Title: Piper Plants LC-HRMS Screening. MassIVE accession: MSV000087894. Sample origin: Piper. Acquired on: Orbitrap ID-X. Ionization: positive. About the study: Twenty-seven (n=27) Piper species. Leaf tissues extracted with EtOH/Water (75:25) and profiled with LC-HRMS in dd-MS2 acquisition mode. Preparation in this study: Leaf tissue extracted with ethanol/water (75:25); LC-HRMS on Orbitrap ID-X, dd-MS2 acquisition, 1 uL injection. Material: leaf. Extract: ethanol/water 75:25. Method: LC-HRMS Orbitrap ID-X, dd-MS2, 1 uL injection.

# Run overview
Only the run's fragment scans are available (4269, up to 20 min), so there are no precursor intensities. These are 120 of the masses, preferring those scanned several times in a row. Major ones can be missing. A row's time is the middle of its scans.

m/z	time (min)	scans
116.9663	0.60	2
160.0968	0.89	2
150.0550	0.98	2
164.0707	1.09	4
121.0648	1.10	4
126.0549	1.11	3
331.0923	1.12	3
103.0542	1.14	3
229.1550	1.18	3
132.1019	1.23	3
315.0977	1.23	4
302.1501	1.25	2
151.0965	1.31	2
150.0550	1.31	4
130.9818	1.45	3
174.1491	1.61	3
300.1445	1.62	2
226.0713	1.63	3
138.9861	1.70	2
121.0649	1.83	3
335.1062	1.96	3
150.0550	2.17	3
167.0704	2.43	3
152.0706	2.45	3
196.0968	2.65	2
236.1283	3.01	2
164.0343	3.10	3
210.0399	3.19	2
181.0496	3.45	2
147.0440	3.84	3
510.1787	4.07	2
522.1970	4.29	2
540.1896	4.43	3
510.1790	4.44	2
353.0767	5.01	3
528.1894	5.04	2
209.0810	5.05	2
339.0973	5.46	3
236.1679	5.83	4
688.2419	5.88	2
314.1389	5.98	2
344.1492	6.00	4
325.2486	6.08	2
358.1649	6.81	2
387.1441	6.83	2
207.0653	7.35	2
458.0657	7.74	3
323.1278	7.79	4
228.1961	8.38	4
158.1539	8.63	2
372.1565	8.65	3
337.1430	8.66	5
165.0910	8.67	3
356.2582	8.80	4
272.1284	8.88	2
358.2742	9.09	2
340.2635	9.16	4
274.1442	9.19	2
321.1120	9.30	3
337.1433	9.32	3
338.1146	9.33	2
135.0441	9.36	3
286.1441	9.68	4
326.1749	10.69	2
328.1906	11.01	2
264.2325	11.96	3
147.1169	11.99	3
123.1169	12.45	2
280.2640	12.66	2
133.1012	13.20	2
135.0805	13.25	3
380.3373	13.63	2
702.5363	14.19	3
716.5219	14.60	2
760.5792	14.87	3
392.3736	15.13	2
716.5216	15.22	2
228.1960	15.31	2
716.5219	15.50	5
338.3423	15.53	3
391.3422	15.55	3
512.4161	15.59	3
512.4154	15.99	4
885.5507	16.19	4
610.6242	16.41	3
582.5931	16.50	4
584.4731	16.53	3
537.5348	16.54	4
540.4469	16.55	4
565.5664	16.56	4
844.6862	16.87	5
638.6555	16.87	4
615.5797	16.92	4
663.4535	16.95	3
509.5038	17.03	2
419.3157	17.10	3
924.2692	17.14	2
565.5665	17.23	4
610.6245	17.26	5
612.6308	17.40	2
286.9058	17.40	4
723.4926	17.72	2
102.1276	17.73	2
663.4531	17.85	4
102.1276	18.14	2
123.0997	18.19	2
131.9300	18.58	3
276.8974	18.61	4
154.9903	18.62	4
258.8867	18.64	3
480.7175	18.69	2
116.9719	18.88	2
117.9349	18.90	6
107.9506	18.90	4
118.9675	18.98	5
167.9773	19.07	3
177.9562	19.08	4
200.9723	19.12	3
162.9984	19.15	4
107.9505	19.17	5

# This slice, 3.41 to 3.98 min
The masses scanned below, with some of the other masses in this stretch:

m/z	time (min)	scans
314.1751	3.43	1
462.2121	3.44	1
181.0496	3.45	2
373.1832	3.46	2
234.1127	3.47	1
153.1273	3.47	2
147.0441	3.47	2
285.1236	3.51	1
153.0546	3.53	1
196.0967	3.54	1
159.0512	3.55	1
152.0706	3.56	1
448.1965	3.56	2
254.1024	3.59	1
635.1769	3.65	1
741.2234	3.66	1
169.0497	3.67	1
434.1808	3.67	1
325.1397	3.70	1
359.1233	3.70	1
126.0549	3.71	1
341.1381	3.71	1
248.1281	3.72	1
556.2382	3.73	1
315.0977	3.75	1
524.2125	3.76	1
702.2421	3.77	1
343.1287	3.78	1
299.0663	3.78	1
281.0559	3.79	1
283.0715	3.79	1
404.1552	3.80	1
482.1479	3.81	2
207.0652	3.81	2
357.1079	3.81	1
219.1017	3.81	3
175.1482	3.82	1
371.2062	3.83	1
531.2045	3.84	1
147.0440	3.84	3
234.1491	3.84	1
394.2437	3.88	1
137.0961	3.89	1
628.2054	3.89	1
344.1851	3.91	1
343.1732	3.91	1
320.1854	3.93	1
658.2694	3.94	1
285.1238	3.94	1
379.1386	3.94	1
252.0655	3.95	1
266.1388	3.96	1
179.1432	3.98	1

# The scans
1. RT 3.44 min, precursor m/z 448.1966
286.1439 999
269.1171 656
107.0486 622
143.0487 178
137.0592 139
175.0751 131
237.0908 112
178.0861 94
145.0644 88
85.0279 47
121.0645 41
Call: Tentatively COc1cc2c(cc1O)C(Cc1ccc(OC3OC(CO)C(O)C(O)C3O)cc1)NCC2 or a related isomer (C23H29NO8, [M+H]+).
Structure candidates for C23H29NO8 [M+H]+, most likely first:
- COc1cc2c(cc1O)C(Cc1ccc(OC3OC(CO)C(O)C(O)C3O)cc1)NCC2 (14%)
- none of these (86%)
Peaks:
- 85.0279 C4H5O2+
- 107.0486 C7H7O+
- 121.0645 C8H9O+
- 137.0592 C8H9O2+
- 143.0487 C10H7O+
- 145.0644 C10H9O+
- 175.0751 C11H11O2+
- 178.0861 C10H12NO2+
- 237.0908 C16H13O2+
- 269.1171 C17H17O3+
- 286.1439 C17H20NO3+

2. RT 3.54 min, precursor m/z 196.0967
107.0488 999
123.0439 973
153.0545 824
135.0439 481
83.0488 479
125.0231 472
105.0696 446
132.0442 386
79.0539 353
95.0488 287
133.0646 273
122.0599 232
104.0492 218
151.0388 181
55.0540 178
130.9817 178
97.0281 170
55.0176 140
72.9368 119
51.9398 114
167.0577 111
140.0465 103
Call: Ion formula C10H14NO3+; adduct and structure open.
Peaks:
- 55.0176 C3H3O+
- 55.0540 C4H7+
- 79.0539 C6H7+
- 83.0488 C5H7O+
- 95.0488 C6H7O+
- 97.0281 C5H5O2+
- 104.0492 C7H6N+
- 105.0696 C8H9+
- 107.0488 C7H7O+
- 122.0599 C7H8NO+
- 123.0439 C7H7O2+
- 125.0231 C6H5O3+
- 132.0442 C8H6NO+
- 133.0646 C9H9O+
- 135.0439 C8H7O2+
- 140.0465 C7H8O3+•
- 151.0388 C8H7O3+
- 153.0545 C8H9O3+
- 167.0577 C8H9NO3+•

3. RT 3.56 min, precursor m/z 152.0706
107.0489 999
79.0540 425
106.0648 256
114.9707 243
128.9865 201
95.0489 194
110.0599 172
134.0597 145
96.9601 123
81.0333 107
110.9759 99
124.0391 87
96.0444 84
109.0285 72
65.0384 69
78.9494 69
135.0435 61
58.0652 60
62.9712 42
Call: Ion formula C8H10NO2+; adduct and structure open.
Peaks:
- 65.0384 C5H5+
- 79.0540 C6H7+
- 81.0333 C5H5O+
- 95.0489 C6H7O+
- 96.0444 C5H6NO+
- 106.0648 C7H8N+
- 107.0489 C7H7O+
- 109.0285 C6H5O2+
- 110.0599 C6H8NO+
- 124.0391 C6H6NO2+
- 134.0597 C8H8NO+
- 135.0435 C8H7O2+

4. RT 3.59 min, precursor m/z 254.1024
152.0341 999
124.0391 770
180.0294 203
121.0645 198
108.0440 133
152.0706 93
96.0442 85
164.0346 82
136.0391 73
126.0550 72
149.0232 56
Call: Likely formula C12H15NO5 ([M+H]+, ion C12H16NO5+).
Peaks:
- 96.0442 C5H6NO+
- 108.0440 C6H6NO+
- 121.0645 C8H9O+
- 124.0391 C6H6NO2+
- 126.0550 C6H8NO2+
- 136.0391 C7H6NO2+
- 149.0232 C8H5O3+
- 152.0341 C7H6NO3+
- 152.0706 C8H10NO2+
- 164.0346 C8H6NO3+
- 180.0294 C8H6NO4+

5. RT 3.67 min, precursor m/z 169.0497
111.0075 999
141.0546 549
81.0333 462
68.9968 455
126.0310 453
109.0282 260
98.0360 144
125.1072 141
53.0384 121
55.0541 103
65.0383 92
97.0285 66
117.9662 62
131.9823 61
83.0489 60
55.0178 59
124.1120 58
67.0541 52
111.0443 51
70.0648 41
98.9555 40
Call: Ion formula C8H9O4+; adduct and structure open.
Peaks:
- 53.0384 C4H5+
- 55.0178 C3H3O+
- 55.0541 C4H7+
- 65.0383 C5H5+
- 67.0541 C5H7+
- 68.9968 C3HO2+
- 81.0333 C5H5O+
- 83.0489 C5H7O+
- 97.0285 C5H5O2+
- 109.0282 C6H5O2+
- 111.0075 C5H3O3+
- 111.0443 C6H7O2+
- 126.0310 C6H6O3+•
- 141.0546 C7H9O3+

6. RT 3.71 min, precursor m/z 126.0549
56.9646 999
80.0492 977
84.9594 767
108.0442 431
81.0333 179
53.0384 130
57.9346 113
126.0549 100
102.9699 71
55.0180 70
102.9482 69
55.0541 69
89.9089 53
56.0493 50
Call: Likely formula C6H7NO2 ([M+H]+, ion C6H8NO2+). Some main peaks are unassigned, so the spectrum may be mixed.

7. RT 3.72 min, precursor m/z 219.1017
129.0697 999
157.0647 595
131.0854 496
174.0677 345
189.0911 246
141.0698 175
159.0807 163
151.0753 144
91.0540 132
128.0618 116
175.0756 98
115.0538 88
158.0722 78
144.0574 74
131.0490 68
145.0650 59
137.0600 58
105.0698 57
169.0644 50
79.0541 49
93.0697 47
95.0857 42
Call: Ion formula C13H15O3+; adduct and structure open.
Peaks:
- 79.0541 C6H7+
- 91.0540 C7H7+
- 93.0697 C7H9+
- 95.0857 C7H11+
- 105.0698 C8H9+
- 115.0538 C9H7+
- 128.0618 C10H8+•
- 129.0697 C10H9+
- 131.0490 C9H7O+
- 131.0854 C10H11+
- 137.0600 C8H9O2+
- 141.0698 C11H9+
- 145.0650 C10H9O+
- 151.0753 C9H11O2+
- 157.0647 C11H9O+
- 159.0807 C11H11O+
- 169.0644 C12H9O+
- 174.0677 C11H10O2+•
- 175.0756 C11H11O2+
- 189.0911 C12H13O2+

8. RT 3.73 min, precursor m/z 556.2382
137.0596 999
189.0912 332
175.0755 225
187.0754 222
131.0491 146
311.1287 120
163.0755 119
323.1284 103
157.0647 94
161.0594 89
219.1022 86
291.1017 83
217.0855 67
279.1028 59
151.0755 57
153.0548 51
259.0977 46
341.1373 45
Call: Level 3: C26H34O12 | [M+NH4]+ | COc1cc(C(O)C2COC(c3ccc(OC4OC(CO)C(O)C(O)C4O)c(OC)c3)C2CO)ccc1O or isomer.
Peaks:
- 131.0491 C9H7O+
- 137.0596 C8H9O2+
- 153.0548 C8H9O3+
- 157.0647 C11H9O+
- 161.0594 C10H9O2+
- 163.0755 C10H11O2+
- 175.0755 C11H11O2+
- 187.0754 C12H11O2+
- 189.0912 C12H13O2+
- 217.0855 C13H13O3+
- 291.1017 C19H15O3+

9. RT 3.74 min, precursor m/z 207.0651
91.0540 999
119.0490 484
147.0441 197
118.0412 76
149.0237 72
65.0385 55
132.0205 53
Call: Ion formula C11H11O4+; adduct and structure open.
Peaks:
- 65.0385 C5H5+
- 91.0540 C7H7+
- 119.0490 C8H7O+
- 147.0441 C9H7O2+
- 149.0237 C8H5O3+

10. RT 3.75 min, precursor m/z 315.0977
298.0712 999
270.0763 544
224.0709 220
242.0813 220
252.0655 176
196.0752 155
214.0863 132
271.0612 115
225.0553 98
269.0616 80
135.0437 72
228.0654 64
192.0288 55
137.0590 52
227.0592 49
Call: Ion formula C16H15N2O5+; adduct and structure open.
Peaks:
- 135.0437 C8H7O2+
- 137.0590 C8H9O2+
- 192.0288 C9H6NO4+
- 196.0752 C13H10NO+
- 214.0863 C13H12NO2+
- 224.0709 C14H10NO2+
- 228.0654 C13H10NO3+
- 242.0813 C14H12NO3+
- 252.0655 C15H10NO3+
- 270.0763 C15H12NO4+
- 298.0712 C16H12NO5+

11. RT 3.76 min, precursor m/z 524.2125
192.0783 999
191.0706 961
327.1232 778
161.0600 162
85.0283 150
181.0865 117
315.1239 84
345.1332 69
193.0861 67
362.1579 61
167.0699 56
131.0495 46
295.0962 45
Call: Ion formula C25H34NO11+; adduct and structure open.
Peaks:
- 85.0283 C4H5O2+
- 131.0495 C9H7O+
- 161.0600 C10H9O2+
- 167.0699 C9H11O3+
- 181.0865 C10H13O3+
- 191.0706 C11H11O3+
- 192.0783 C11H12O3+•
- 193.0861 C11H13O3+
- 327.1232 C19H19O5+
- 345.1332 C19H21O6+
- 362.1579 C19H24NO6+

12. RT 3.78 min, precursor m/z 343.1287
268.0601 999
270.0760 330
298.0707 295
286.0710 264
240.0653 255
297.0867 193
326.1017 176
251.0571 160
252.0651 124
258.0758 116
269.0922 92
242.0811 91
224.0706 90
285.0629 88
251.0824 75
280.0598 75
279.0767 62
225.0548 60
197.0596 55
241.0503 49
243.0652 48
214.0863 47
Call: Best ion formula, uncertain: C18H19N2O5+.
Peaks:
- 197.0596 C13H9O2+
- 214.0863 C13H12NO2+
- 224.0706 C14H10NO2+
- 225.0548 C14H9O3+
- 240.0653 C14H10NO3+
- 242.0811 C14H12NO3+
- 243.0652 C14H11O4+
- 251.0571 C15H9NO3+•
- 252.0651 C15H10NO3+
- 258.0758 C14H12NO4+
- 268.0601 C15H10NO4+
- 269.0922 C15H13N2O3+
- 270.0760 C15H12NO4+
- 279.0767 C16H11N2O3+
- 280.0598 C16H10NO4+
- 286.0710 C15H12NO5+
- 297.0867 C16H13N2O4+
- 298.0707 C16H12NO5+
- 326.1017 C18H16NO5+

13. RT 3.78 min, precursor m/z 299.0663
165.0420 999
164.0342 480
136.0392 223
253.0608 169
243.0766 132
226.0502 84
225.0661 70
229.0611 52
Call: Likely formula C15H10N2O5 ([M+H]+, ion C15H11N2O5+).
Peaks:
- 136.0392 C7H6NO2+
- 164.0342 C8H6NO3+
- 165.0420 C8H7NO3+•
- 225.0661 C13H9N2O2+
- 226.0502 C13H8NO3+
- 229.0611 C12H9N2O3+
- 243.0766 C13H11N2O3+
- 253.0608 C14H9N2O3+

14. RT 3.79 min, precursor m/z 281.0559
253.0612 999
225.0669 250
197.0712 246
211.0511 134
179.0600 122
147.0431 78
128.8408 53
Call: Elutes with scan 13, and the two masses fit one molecule, C15H10N2O5, as [M+H]+ there and [M+H-H2O]+ here. That would make the ion C15H9N2O4+.
Peaks:
- 179.0600 C12H7N2+
- 197.0712 C12H9N2O+
- 253.0612 C14H9N2O3+

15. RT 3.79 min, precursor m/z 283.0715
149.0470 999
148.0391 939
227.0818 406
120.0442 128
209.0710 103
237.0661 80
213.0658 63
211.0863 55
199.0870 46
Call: Best ion formula, uncertain: C15H11N2O4+.
Structure candidates for C15H10N2O4 [M+H]+, most likely first:
- 4-[(4-hydroxy-3-isocyanatophenyl)methyl]-2-isocyanatophenol, O=C=Nc1cc(Cc2ccc(O)c(N=C=O)c2)ccc1O (12%)
- 3-[(5-hydroxy-2-isocyanatophenyl)methyl]-4-isocyanatophenol, O=C=Nc1ccc(O)cc1Cc1cc(O)ccc1N=C=O (6%)
- O=C=Nc1cc(O)ccc1Cc1ccc(O)cc1N=C=O (in silico) (5%)
- none of these (77%)
Peaks:
- 120.0442 C7H6NO+
- 148.0391 C8H6NO2+
- 149.0470 C8H7NO2+•
- 199.0870 C12H11N2O+
- 209.0710 C13H9N2O+
- 211.0863 C13H11N2O+
- 213.0658 C12H9N2O2+
- 227.0818 C13H11N2O2+
- 237.0661 C14H9N2O2+

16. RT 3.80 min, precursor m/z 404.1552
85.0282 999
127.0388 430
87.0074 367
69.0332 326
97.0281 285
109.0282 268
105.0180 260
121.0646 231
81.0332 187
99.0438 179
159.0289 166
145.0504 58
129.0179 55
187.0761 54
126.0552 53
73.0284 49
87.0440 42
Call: Likely formula C17H22O10 ([M+NH4]+, ion C17H26NO10+).
Structure candidates for C17H22O10 [M+NH4]+, most likely first:
- O=C(O)CC(=O)OCC1OC(OCCc2ccc(O)cc2)C(O)C(O)C1O (15%)
- O=C(O)CC(=O)OCC1OC(Oc2ccc(CCO)cc2)C(O)C(O)C1O (in silico) (5%)
- none of these (80%)
Peaks:
- 69.0332 C4H5O+
- 73.0284 C3H5O2+
- 81.0332 C5H5O+
- 85.0282 C4H5O2+
- 87.0074 C3H3O3+
- 87.0440 C4H7O2+
- 97.0281 C5H5O2+
- 99.0438 C5H7O2+
- 105.0180 C3H5O4+
- 109.0282 C6H5O2+
- 121.0646 C8H9O+
- 127.0388 C6H7O3+
- 129.0179 C5H5O4+
- 159.0289 C6H7O5+

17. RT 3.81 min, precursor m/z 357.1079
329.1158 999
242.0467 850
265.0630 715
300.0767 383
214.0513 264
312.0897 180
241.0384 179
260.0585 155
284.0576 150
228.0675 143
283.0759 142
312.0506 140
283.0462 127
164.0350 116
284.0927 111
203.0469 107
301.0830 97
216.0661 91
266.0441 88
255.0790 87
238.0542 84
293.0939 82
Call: Best ion formula, uncertain: C18H17N2O6+.

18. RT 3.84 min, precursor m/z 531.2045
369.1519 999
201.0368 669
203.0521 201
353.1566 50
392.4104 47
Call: Likely formula C22H36O13 ([M+Na]+, ion C22H36NaO13+).
Peaks:
- 201.0368 C6H10NaO6+
- 203.0521 C6H12NaO6+
- 353.1566 C16H26NaO7+
- 369.1519 C16H26NaO8+

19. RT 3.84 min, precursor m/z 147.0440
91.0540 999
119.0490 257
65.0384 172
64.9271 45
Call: Ion formula C9H7O2+; adduct and structure open. Possibly formed in the source.
Peaks:
- 65.0384 C5H5+
- 91.0540 C7H7+
- 119.0490 C8H7O+

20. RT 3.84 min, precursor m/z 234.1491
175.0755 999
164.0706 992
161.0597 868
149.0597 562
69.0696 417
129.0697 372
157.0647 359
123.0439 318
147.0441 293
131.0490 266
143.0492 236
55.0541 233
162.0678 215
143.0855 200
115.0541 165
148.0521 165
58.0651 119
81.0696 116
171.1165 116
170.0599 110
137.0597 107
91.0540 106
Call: Ion formula C14H20NO2+; adduct and structure open.
Peaks:
- 55.0541 C4H7+
- 58.0651 C3H8N+
- 69.0696 C5H9+
- 81.0696 C6H9+
- 91.0540 C7H7+
- 115.0541 C9H7+
- 123.0439 C7H7O2+
- 129.0697 C10H9+
- 131.0490 C9H7O+
- 137.0597 C8H9O2+
- 143.0855 C11H11+
- 147.0441 C9H7O2+
- 148.0521 C9H8O2+•
- 149.0597 C9H9O2+
- 157.0647 C11H9O+
- 161.0597 C10H9O2+
- 162.0678 C10H10O2+•
- 164.0706 C9H10NO2+
- 171.1165 C13H15+
- 175.0755 C11H11O2+

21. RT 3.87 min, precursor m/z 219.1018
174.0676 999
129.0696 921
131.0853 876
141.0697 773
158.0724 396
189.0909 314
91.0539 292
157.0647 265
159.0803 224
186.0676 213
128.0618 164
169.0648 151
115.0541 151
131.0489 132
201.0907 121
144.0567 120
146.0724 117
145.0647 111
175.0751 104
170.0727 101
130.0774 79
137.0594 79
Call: Ion formula C13H15O3+; adduct and structure open.
Peaks:
- 91.0539 C7H7+
- 115.0541 C9H7+
- 128.0618 C10H8+•
- 129.0696 C10H9+
- 131.0489 C9H7O+
- 131.0853 C10H11+
- 137.0594 C8H9O2+
- 141.0697 C11H9+
- 144.0567 C10H8O+•
- 145.0647 C10H9O+
- 146.0724 C10H10O+•
- 157.0647 C11H9O+
- 158.0724 C11H10O+•
- 159.0803 C11H11O+
- 169.0648 C12H9O+
- 170.0727 C12H10O+•
- 174.0676 C11H10O2+•
- 175.0751 C11H11O2+
- 186.0676 C12H10O2+•
- 189.0909 C12H13O2+
- 201.0907 C13H13O2+

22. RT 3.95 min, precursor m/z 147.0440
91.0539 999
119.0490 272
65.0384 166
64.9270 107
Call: Ion formula C9H7O2+; adduct and structure open.
Peaks:
- 65.0384 C5H5+
- 91.0539 C7H7+
- 119.0490 C8H7O+

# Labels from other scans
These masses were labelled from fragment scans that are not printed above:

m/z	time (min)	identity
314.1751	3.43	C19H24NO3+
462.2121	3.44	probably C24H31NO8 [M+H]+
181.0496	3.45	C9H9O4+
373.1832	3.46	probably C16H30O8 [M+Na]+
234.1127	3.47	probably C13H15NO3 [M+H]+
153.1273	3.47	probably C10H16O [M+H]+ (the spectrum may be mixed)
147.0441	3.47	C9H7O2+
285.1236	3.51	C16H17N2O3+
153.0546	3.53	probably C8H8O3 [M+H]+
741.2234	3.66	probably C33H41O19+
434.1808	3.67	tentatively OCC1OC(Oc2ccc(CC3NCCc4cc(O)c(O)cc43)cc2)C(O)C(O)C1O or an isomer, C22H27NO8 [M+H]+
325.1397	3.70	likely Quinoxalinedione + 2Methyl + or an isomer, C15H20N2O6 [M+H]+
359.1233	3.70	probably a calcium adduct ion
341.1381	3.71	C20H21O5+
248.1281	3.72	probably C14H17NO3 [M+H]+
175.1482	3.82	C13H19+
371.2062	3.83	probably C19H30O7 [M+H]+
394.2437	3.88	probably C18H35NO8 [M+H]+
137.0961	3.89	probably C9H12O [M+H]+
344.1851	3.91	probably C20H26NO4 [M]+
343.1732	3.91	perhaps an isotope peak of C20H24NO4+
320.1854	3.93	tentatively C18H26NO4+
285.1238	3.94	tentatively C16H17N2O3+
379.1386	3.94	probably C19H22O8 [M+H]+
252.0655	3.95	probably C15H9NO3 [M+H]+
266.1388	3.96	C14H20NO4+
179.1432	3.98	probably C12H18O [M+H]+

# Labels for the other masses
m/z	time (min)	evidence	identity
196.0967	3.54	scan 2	C10H14NO3+
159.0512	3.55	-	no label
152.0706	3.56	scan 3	C8H10NO2+
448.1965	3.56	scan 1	tentatively COc1cc2c(cc1O)C(Cc1ccc(OC3OC(CO)C(O)C(O)C3O)cc1)NCC2 or an isomer, C23H29NO8 [M+H]+
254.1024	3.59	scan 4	probably C12H15NO5 [M+H]+
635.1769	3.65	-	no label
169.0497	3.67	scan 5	C8H9O4+
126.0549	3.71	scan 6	probably C6H7NO2 [M+H]+ (the spectrum may be mixed)
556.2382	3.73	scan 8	tentatively COc1cc(C(O)C2COC(c3ccc(OC4OC(CO)C(O)C(O)C4O)c(OC)c3)C2CO)ccc1O or an isomer, C26H34O12 [M+NH4]+
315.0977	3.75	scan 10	C16H15N2O5+
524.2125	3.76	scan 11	C25H34NO11+
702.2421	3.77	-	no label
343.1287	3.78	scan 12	tentatively C18H19N2O5+
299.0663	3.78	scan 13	probably C15H10N2O5 [M+H]+
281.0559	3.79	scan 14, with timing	probably [M+H-H2O]+ of the molecule that gives 299.0663 (C15H10N2O5)
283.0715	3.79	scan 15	tentatively C15H11N2O4+
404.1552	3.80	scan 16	probably C17H22O10 [M+NH4]+
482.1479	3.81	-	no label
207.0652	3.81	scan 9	C11H11O4+
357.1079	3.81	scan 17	tentatively C18H17N2O6+
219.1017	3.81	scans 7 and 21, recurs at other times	C13H15O3+ (perhaps background, or a peak's tail)
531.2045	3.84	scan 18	probably C22H36O13 [M+Na]+
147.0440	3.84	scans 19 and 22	C9H7O2+
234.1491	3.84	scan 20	C14H20NO2+
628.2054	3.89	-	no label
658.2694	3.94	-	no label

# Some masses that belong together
- At 3.78 min, 2 masses probably come from one molecule, C15H10N2O5: 299.0663 [M+H]+ and 281.0559 [M+H-H2O]+.